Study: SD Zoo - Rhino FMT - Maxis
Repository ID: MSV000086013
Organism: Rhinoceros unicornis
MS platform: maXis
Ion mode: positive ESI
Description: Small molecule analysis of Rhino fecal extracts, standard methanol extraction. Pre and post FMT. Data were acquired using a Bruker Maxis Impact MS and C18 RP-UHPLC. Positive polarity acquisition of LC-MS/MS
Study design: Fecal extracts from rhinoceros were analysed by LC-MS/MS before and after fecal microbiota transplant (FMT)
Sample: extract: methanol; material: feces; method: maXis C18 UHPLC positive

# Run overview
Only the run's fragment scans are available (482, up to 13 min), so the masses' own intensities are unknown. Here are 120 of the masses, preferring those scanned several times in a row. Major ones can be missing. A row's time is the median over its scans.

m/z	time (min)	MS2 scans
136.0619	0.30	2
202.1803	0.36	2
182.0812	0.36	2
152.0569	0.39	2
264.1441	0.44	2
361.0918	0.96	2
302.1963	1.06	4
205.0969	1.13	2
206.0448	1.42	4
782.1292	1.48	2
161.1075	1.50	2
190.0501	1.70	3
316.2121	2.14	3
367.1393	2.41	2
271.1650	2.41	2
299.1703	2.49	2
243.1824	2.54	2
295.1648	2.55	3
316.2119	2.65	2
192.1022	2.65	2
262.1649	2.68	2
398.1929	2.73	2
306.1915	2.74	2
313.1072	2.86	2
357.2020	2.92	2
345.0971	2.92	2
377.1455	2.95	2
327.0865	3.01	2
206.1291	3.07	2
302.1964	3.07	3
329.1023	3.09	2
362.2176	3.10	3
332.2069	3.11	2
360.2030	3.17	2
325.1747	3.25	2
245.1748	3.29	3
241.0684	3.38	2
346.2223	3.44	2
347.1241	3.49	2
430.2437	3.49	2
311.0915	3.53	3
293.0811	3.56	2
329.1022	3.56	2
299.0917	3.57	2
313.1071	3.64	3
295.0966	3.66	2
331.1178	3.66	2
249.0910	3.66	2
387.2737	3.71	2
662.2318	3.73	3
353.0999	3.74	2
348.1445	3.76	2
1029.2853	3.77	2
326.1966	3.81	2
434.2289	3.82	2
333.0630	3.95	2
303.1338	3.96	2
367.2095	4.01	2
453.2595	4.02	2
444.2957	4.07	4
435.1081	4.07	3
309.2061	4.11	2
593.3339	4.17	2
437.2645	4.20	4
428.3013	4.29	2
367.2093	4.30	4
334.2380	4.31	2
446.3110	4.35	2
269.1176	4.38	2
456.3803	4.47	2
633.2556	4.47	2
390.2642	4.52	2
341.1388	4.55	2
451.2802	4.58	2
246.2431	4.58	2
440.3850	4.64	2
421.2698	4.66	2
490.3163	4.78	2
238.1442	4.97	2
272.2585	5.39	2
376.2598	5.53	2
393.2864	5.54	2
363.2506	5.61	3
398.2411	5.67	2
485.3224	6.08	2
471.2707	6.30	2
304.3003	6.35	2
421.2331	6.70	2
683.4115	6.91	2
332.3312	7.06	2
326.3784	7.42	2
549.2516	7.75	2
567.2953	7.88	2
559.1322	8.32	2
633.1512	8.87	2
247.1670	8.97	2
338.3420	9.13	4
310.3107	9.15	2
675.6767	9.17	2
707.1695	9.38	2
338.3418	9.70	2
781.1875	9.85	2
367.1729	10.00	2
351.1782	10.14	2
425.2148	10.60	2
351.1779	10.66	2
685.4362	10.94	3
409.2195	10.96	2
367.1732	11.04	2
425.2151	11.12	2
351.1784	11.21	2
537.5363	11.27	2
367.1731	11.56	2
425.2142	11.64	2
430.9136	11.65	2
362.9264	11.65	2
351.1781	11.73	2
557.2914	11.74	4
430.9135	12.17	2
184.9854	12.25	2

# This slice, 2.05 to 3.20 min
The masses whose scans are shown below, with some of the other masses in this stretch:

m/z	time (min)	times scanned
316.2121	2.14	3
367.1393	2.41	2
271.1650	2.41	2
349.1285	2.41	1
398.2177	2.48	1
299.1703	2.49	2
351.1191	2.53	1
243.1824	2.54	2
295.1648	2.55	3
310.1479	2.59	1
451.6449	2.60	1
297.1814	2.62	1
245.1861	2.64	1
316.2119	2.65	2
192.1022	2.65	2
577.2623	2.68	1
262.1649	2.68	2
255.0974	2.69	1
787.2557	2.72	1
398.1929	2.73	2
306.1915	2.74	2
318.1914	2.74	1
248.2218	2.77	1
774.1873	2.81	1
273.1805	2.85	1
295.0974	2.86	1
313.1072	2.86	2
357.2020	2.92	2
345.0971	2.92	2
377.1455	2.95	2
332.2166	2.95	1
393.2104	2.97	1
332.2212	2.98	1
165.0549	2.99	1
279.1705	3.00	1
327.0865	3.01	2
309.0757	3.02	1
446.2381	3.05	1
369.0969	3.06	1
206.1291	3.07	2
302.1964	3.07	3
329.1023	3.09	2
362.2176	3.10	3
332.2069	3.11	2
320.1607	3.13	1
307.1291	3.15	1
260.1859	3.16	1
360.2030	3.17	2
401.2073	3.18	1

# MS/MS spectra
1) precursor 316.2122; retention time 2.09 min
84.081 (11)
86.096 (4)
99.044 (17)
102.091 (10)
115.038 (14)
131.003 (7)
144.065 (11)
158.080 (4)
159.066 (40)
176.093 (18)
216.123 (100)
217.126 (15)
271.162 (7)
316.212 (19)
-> [M+H]+ of C16H29NO5; best candidate, uncertain: COC(=O)CCC(=O)OCCN1C(C)(C)CC(O)CC1(C)C.
Peak formulas, by exact mass: 84.081: C5H10N+; 86.096: C5H12N+; 99.044: C5H7O2+; 102.091: C5H12NO+; 115.038: C5H7O3+; 144.065: C6H10NO3+; 159.066: C7H11O4+; 216.123: C10H18NO4+; 316.212: C16H30NO5+ (precursor)
Ranked candidates for C16H29NO5 [M+H]+: COC(=O)CCC(=O)OCCN1C(C)(C)CC(O)CC1(C)C 0.63; C=C(CC(=O)OC)OOCCN1C(C)(C)CC(O)CC1(C)C 0.06; COC(=O)CCC(=O)OCCN1C(C)(C)CCC(O)C1(C)C 0.03; not listed 0.28

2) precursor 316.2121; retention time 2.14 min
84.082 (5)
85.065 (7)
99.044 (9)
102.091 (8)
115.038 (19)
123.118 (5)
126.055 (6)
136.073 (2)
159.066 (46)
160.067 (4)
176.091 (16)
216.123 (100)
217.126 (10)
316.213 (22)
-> [M+H]+ of C16H29NO5; best candidate, uncertain: COC(=O)CCC(=O)OCCN1C(C)(C)CC(O)CC1(C)C.
Peak formulas, by exact mass: 84.082: C5H10N+; 85.065: C5H9O+; 99.044: C5H7O2+; 102.091: C5H12NO+; 115.038: C5H7O3+; 123.118: C9H15+; 126.055: C6H8NO2+; 159.066: C7H11O4+; 176.091: C7H14NO4+; 216.123: C10H18NO4+; 316.213: C16H30NO5+ (precursor)
Ranked candidates for C16H29NO5 [M+H]+: COC(=O)CCC(=O)OCCN1C(C)(C)CC(O)CC1(C)C 0.64; C=C(CC(=O)OC)OOCCN1C(C)(C)CC(O)CC1(C)C 0.06; COC(=O)CCC(=O)OCCN1C(C)(C)CCC(O)C1(C)C 0.03; not listed 0.27

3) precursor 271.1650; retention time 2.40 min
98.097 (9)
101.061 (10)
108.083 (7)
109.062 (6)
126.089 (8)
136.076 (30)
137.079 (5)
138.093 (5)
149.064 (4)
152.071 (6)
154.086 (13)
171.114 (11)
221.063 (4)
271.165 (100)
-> Best ion formula, uncertain: C13H23N2O4+. This scan alone may not settle the call.
Peak formulas, by exact mass: 98.097: C6H12N+; 109.062: C2H9N2O3+; 136.076: C8H10NO+; 152.071: C8H10NO2+; 154.086: C8H12NO2+; 171.114: C8H15N2O2+; 271.165: C13H23N2O4+ (precursor)

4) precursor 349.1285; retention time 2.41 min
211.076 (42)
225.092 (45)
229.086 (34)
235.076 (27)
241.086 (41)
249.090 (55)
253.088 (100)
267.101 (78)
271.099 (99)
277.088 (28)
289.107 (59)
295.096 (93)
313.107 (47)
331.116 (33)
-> C18H21O7+; most likely C18H20O7 as [M+H]+. No structure assigned.

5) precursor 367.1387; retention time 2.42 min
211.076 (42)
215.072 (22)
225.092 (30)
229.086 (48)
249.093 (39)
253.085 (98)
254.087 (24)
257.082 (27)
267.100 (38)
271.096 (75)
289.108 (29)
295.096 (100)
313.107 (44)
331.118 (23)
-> C18H23O8+; most likely C18H22O8 as [M+H]+. No structure assigned.
Peak formulas, by exact mass: 225.092: C15H13O2+; 229.086: C14H13O3+; 257.082: C15H13O4+; 271.096: C16H15O4+; 289.108: C16H17O5+ loss of C2H6O3; 295.096: C18H15O4+; 313.107: C18H17O5+ loss of 3 H2O; 331.118: C18H19O6+ loss of 2 H2O
Ranked candidates for C18H22O8 [M+H]+: 3-[2,3,4-tris(2-carboxyethyl)phenyl]propanoic acid, O=C(O)CCc1ccc(CCC(=O)O)c(CCC(=O)O)c1CCC(=O)O 0.06; OCc1c(-c2c(CO)c(CO)c(CO)c(CO)c2CO)ccc(O)c1O 0.04; not listed 0.90

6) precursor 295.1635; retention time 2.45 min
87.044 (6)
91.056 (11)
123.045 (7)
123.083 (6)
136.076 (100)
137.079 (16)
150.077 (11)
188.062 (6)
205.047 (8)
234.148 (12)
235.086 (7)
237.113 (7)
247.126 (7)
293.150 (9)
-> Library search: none. No formula scored well. Low-mass fragments fit 150.077 C6H8N5+, 87.044 C4H7O2+.

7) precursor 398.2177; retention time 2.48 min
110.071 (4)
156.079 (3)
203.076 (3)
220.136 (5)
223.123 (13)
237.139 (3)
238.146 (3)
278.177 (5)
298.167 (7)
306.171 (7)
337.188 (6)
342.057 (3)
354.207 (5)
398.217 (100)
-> Best ion formula, uncertain: C20H32NO7+.

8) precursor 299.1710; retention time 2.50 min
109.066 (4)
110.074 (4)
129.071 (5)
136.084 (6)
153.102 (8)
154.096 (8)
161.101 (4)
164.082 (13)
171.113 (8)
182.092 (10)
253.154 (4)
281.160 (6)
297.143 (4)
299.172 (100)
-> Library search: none. No formula scored well. Mass differences fit H2O to 281.160. Low-mass fragments fit 171.113 C8H15N2O2+, 164.082 C8H10N3O+, 153.102 C8H13N2O+.

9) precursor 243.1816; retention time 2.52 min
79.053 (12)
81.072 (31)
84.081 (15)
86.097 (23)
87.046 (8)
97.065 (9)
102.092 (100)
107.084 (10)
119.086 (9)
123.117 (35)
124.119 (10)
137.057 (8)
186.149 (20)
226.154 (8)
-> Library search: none. No formula scored well. Low-mass fragments fit 123.117 C9H15+, 119.086 C9H11+, 86.097 C5H12N+, 84.081 C5H10N+.

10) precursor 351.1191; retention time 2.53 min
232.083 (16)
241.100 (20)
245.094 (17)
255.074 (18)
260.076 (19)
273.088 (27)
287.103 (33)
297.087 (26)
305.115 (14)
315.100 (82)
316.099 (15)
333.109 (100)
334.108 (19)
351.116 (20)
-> C16H19N2O7+; most likely C16H18N2O7 as [M+H]+. No structure assigned.
Peak formulas, by exact mass: 255.074: C11H13NO6+•; 260.076: C10H14NO7+ loss of C6H5N; 273.088: C14H13N2O4+ loss of C2H6O3; 287.103: C15H15N2O4+ loss of CH2O2 + H2O; 297.087: C16H13N2O4+ loss of 3 H2O; 333.109: C16H17N2O6+ loss of H2O; 351.116: C16H19N2O7+ (precursor)

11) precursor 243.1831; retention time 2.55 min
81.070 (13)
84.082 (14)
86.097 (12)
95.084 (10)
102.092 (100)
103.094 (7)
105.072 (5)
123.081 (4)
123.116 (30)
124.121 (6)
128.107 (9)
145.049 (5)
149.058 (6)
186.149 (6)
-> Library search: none. No formula scored well. Low-mass fragments fit 128.107 C7H14NO+, 102.092 C5H12NO+, 86.097 C5H12N+, 81.070 C6H9+.

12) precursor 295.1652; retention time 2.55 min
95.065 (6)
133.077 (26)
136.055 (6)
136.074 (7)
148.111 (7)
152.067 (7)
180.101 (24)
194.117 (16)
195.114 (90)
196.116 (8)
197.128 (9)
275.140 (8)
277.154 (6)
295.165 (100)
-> C15H23N2O4+; most likely C15H22N2O4 as [M+H]+. No structure assigned.
Peak formulas, by exact mass: 133.077: C8H9N2+; 195.114: C10H15N2O2+; 197.128: C10H17N2O2+ loss of C5H6O2; 295.165: C15H23N2O4+ (precursor)

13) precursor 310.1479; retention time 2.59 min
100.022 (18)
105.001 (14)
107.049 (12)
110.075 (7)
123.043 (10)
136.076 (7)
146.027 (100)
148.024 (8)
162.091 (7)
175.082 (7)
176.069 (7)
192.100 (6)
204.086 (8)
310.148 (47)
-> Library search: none. Ranked ion formulas (unconfirmed): C16H24NO3S+, score 0.15. Low-mass fragments fit 136.076 C8H10NO+, 107.049 C7H7O+.

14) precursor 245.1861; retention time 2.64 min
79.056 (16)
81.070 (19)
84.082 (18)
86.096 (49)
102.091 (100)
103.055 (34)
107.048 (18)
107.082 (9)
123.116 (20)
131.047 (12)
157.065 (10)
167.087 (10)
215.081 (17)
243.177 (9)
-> C12H25N2O3+; most likely C12H24N2O3 as [M+H]+. No structure assigned.
Peak formulas, by exact mass: 81.070: C6H9+; 84.082: C5H10N+; 86.096: C5H12N+; 102.091: C5H12NO+; 103.055: C8H7+; 107.048: C7H7O+; 107.082: C3H11N2O2+

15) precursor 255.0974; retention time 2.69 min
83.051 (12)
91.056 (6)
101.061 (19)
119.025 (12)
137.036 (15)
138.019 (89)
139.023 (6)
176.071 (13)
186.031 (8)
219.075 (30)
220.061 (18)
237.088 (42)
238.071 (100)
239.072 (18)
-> Composition C11H15N2O5+; not identified further.
Peak formulas, by exact mass: 138.019: C6H4NO3+; 176.071: C10H10NO2+ loss of CH5NO3; 220.061: C11H10NO4+ loss of H2O + NH3; 237.088: C11H13N2O4+ loss of H2O; 238.071: C11H12NO5+ loss of NH3

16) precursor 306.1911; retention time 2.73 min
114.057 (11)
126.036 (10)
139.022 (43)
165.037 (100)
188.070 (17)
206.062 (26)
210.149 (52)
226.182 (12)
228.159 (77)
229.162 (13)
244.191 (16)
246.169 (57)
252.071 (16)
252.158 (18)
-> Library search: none. No formula scored well.

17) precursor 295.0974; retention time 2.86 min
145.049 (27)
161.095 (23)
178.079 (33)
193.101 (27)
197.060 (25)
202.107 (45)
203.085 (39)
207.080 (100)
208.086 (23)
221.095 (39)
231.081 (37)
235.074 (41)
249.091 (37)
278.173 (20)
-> Best ion formula, uncertain: C18H15O4+.

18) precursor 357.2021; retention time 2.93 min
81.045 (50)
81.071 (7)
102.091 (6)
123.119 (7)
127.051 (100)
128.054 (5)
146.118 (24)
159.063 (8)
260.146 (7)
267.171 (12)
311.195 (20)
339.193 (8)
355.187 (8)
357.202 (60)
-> Best ion formula, uncertain: C17H29N2O6+.
Peak formulas, by exact mass: 81.045: C4H5N2+; 81.071: C6H9+; 102.091: C5H12NO+; 127.051: C5H7N2O2+; 146.118: C7H16NO2+; 267.171: C14H23N2O3+ loss of C3H6O3; 357.202: C17H29N2O6+ (precursor)

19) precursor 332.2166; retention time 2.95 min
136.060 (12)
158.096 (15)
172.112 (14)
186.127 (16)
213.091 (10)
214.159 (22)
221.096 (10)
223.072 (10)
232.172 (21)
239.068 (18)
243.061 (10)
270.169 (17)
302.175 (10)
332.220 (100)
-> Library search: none. No formula scored well.

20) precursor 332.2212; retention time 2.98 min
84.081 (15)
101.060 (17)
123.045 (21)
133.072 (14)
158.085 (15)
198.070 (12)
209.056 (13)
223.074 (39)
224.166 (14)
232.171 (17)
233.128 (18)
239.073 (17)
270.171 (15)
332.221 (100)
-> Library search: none. No formula scored well. Low-mass fragments fit 123.045 C7H7O2+, 84.081 C5H10N+.

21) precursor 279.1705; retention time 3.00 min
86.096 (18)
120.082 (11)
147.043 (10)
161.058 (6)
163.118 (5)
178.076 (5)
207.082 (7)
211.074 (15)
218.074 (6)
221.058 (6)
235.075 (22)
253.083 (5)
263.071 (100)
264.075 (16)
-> Best ion formula, uncertain: C15H23N2O3+. Much of the strong signal is not assigned to this ion.

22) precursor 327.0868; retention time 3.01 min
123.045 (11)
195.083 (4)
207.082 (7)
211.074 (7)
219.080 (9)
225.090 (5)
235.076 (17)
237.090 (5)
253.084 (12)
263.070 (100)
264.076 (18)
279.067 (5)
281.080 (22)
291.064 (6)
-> C18H15O6+; most likely C18H14O6 as [M+H]+. No structure assigned. This scan alone may not settle the call.
Peak formulas, by exact mass: 123.045: C7H7O2+; 235.076: C16H11O2+ loss of C2H4O4; 263.070: C17H11O3+ loss of CH2O2 + H2O; 281.080: C17H13O4+ loss of CH2O2

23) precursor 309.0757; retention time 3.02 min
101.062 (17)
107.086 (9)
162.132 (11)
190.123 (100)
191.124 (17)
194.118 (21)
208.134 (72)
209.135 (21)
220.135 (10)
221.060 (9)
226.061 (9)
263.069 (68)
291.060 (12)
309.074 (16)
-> Best ion formula, uncertain: C18H13O5+. Another ion of the same compound would help confirm this.

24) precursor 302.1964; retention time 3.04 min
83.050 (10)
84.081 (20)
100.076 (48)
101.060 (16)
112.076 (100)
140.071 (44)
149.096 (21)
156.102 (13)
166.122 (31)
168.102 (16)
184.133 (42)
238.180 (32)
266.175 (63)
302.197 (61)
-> Composition C15H28NO5+; not identified further.
Peak formulas, by exact mass: 83.050: C5H7O+; 84.081: C5H10N+; 100.076: C5H10NO+; 101.060: C5H9O2+; 112.076: C6H10NO+; 140.071: C7H10NO2+; 149.096: C10H13O+; 156.102: C8H14NO2+; 166.122: C10H16NO+; 168.102: C9H14NO2+; 184.133: C10H18NO2+; 238.180: C14H24NO2+ loss of CH2O2 + H2O; 266.175: C15H24NO3+ loss of 2 H2O; 302.197: C15H28NO5+ (precursor)

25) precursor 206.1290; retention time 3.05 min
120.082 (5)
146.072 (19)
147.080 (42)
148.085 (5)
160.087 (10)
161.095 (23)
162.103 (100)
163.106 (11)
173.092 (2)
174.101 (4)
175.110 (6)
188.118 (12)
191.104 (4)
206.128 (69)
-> [M+H]+ of C11H15N3O; best candidate, uncertain: 2-(2-amino-5,6-dimethylbenzimidazol-1-yl)ethanol, Cc1cc2nc(N)n(CCO)c2cc1C. Class: Benzimidazoles.
Peak formulas, by exact mass: 120.082: C8H10N+ loss of C3H6N2O; 146.072: C8H8N3+ loss of C3H8O; 147.080: C8H9N3+•; 160.087: C9H10N3+ loss of C2H6O; 161.095: C9H11N3+•; 162.103: C9H12N3+ loss of C2H4O; 188.118: C11H14N3+ loss of H2O; 206.128: C11H16N3O+ (precursor)
Ranked candidates for C11H15N3O [M+H]+: 2-(2-amino-5,6-dimethylbenzimidazol-1-yl)ethanol, Cc1cc2nc(N)n(CCO)c2cc1C 0.68; not listed 0.32

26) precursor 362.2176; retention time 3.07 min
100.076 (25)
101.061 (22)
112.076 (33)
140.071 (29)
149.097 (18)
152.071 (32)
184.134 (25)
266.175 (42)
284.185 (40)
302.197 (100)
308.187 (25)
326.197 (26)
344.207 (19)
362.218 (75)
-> C17H32NO7+; most likely C17H31NO7 as [M+H]+. No structure assigned.
Peak formulas, by exact mass: 100.076: C5H10NO+; 101.061: C5H9O2+; 112.076: C6H10NO+; 140.071: C7H10NO2+; 149.097: C10H13O+; 152.071: C8H10NO2+; 184.134: C10H18NO2+; 266.175: C15H24NO3+; 284.185: C15H26NO4+ loss of C2H6O3; 302.197: C15H28NO5+ loss of C2H4O2; 308.187: C17H26NO4+ loss of 3 H2O; 326.197: C17H28NO5+ loss of 2 H2O; 344.207: C17H30NO6+ loss of H2O; 362.218: C17H32NO7+ (precursor)

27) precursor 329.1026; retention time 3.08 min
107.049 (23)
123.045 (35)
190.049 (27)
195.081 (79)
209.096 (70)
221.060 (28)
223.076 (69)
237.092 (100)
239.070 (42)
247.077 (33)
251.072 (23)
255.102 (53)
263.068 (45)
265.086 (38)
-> C18H17O6+; most likely C18H16O6 as [M+H]+. No structure assigned.
Peak formulas, by exact mass: 107.049: C7H7O+; 123.045: C7H7O2+; 195.081: C14H11O+; 209.096: C15H13O+; 221.060: C15H9O2+; 223.076: C15H11O2+; 237.092: C16H13O2+ loss of C2H4O4; 239.070: C15H11O3+ loss of C3H6O3; 255.102: C16H15O3+ loss of C2H2O3; 265.086: C17H13O3+ loss of CH2O2 + H2O

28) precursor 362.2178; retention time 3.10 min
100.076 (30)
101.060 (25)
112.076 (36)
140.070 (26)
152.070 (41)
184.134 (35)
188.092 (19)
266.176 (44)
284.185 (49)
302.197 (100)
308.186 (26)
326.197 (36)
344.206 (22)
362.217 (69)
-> C17H32NO7+; most likely C17H31NO7 as [M+H]+. No structure assigned.
Peak formulas, by exact mass: 100.076: C5H10NO+; 101.060: C5H9O2+; 112.076: C6H10NO+; 140.070: C7H10NO2+; 152.070: C8H10NO2+; 184.134: C10H18NO2+; 188.092: C8H14NO4+; 266.176: C15H24NO3+; 284.185: C15H26NO4+ loss of C2H6O3; 302.197: C15H28NO5+ loss of C2H4O2; 308.186: C17H26NO4+ loss of 3 H2O; 326.197: C17H28NO5+ loss of 2 H2O; 344.206: C17H30NO6+ loss of H2O; 362.217: C17H32NO7+ (precursor)

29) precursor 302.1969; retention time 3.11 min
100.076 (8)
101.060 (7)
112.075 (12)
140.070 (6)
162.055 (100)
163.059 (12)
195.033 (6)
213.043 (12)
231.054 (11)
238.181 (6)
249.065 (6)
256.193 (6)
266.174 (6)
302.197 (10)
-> C15H28NO5+; most likely C15H27NO5 as [M+H]+. No structure assigned. This scan alone may not settle the call.
Peak formulas, by exact mass: 100.076: C5H10NO+; 101.060: C5H9O2+; 112.075: C6H10NO+; 140.070: C7H10NO2+; 162.055: C9H8NO2+; 238.181: C14H24NO2+ loss of CH2O2 + H2O; 302.197: C15H28NO5+ (precursor)

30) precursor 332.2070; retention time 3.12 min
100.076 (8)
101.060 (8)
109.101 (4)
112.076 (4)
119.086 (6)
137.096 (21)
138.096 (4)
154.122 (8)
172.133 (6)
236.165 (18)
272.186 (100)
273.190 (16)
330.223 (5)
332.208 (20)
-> C16H30NO6+; most likely C16H29NO6 as [M+H]+. No structure assigned.
Peak formulas, by exact mass: 100.076: C5H10NO+; 101.060: C5H9O2+; 112.076: C6H10NO+; 119.086: C9H11+; 137.096: C9H13O+; 154.122: C9H16NO+; 172.133: C9H18NO2+; 236.165: C14H22NO2+; 272.186: C14H26NO4+ loss of C2H4O2; 332.208: C16H30NO6+ (precursor)

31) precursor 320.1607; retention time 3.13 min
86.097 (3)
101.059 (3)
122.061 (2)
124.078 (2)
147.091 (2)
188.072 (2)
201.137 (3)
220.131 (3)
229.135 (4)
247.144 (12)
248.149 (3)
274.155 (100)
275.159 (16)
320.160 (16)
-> C16H22N3O4+; most likely C16H21N3O4 as [M+H]+. No structure assigned.
Peak formulas, by exact mass: 247.144: C14H19N2O2+ loss of C2H3NO2; 274.155: C15H20N3O2+ loss of CH2O2; 320.160: C16H22N3O4+ (precursor)

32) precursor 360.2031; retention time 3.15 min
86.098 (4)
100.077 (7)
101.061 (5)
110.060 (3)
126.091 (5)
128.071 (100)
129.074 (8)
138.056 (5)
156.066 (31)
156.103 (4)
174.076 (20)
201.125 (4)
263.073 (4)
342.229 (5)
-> C17H30NO7+; most likely C17H29NO7 as [M+H]+. No structure assigned. Class: Carboxylic acids and derivatives.
Peak formulas, by exact mass: 126.091: C7H12NO+; 128.071: C6H10NO2+; 138.056: C7H8NO2+; 156.066: C7H10NO3+; 174.076: C7H12NO4+

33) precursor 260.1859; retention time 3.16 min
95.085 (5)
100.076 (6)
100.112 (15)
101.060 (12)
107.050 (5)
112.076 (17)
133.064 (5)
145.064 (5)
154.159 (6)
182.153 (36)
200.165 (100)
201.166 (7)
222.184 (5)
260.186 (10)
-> Composition C13H26NO4+; not identified further.
Peak formulas, by exact mass: 95.085: C7H11+; 100.076: C5H10NO+; 100.112: C6H14N+; 101.060: C5H9O2+; 107.050: C7H7O+; 112.076: C6H10NO+; 154.159: C10H20N+; 182.153: C11H20NO+ loss of C2H6O3; 200.165: C11H22NO2+ loss of C2H4O2; 260.186: C13H26NO4+ (precursor)

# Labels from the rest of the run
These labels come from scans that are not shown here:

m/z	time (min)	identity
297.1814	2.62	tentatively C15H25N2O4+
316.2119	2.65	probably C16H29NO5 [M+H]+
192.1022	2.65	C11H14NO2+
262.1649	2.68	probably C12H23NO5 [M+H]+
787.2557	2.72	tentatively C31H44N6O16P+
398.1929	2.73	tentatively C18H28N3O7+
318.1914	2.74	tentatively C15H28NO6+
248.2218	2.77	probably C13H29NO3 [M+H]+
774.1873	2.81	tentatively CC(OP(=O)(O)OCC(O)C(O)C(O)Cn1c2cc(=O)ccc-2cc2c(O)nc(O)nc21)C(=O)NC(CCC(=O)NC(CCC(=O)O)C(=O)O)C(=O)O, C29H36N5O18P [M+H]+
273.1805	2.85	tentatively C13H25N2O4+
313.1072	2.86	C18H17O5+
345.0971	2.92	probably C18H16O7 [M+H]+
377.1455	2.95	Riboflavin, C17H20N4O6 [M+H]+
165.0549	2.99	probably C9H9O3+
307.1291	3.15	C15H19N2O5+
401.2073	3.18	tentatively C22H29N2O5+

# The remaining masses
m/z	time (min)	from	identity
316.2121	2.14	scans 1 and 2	tentatively COC(=O)CCC(=O)OCCN1C(C)(C)CC(O)CC1(C)C, C16H29NO5 [M+H]+, usually a lab contaminant
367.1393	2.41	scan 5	probably C18H22O8 [M+H]+
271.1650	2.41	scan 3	tentatively C13H23N2O4+
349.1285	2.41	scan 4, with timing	probably [M+H-H2O]+ of the molecule that gives 367.1393 (C18H22O8)
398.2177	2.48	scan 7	tentatively C20H32NO7+
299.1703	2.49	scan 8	not assigned
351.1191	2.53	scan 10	probably C16H18N2O7 [M+H]+
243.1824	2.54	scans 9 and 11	not assigned
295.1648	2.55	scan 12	probably C15H22N2O4 [M+H]+
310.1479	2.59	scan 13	not assigned
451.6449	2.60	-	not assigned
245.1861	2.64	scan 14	probably C12H24N2O3 [M+H]+
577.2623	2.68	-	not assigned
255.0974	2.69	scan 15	C11H15N2O5+
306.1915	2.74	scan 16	not assigned
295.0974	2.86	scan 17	tentatively C18H15O4+
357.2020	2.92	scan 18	tentatively C17H29N2O6+
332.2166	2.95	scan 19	not assigned
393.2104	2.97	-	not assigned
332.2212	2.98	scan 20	not assigned
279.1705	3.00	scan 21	tentatively C15H23N2O3+ (the spectrum may be mixed)
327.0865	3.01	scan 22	probably C18H14O6 [M+H]+
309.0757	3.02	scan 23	tentatively C18H13O5+
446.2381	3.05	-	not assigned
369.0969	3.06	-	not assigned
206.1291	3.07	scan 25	tentatively 2-(2-amino-5,6-dimethylbenzimidazol-1-yl)ethanol, C11H15N3O [M+H]+
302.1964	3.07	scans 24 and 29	probably C15H27NO5 [M+H]+
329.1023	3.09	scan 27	probably C18H16O6 [M+H]+
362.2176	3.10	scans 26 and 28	probably C17H31NO7 [M+H]+
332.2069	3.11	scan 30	probably C16H29NO6 [M+H]+
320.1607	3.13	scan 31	probably C16H21N3O4 [M+H]+
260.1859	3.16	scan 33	C13H26NO4+
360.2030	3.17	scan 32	probably C17H29NO7 [M+H]+

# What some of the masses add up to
- At 2.41 min, 2 masses probably come from one molecule, C18H22O8: 367.1393 [M+H]+ and 349.1285 [M+H-H2O]+.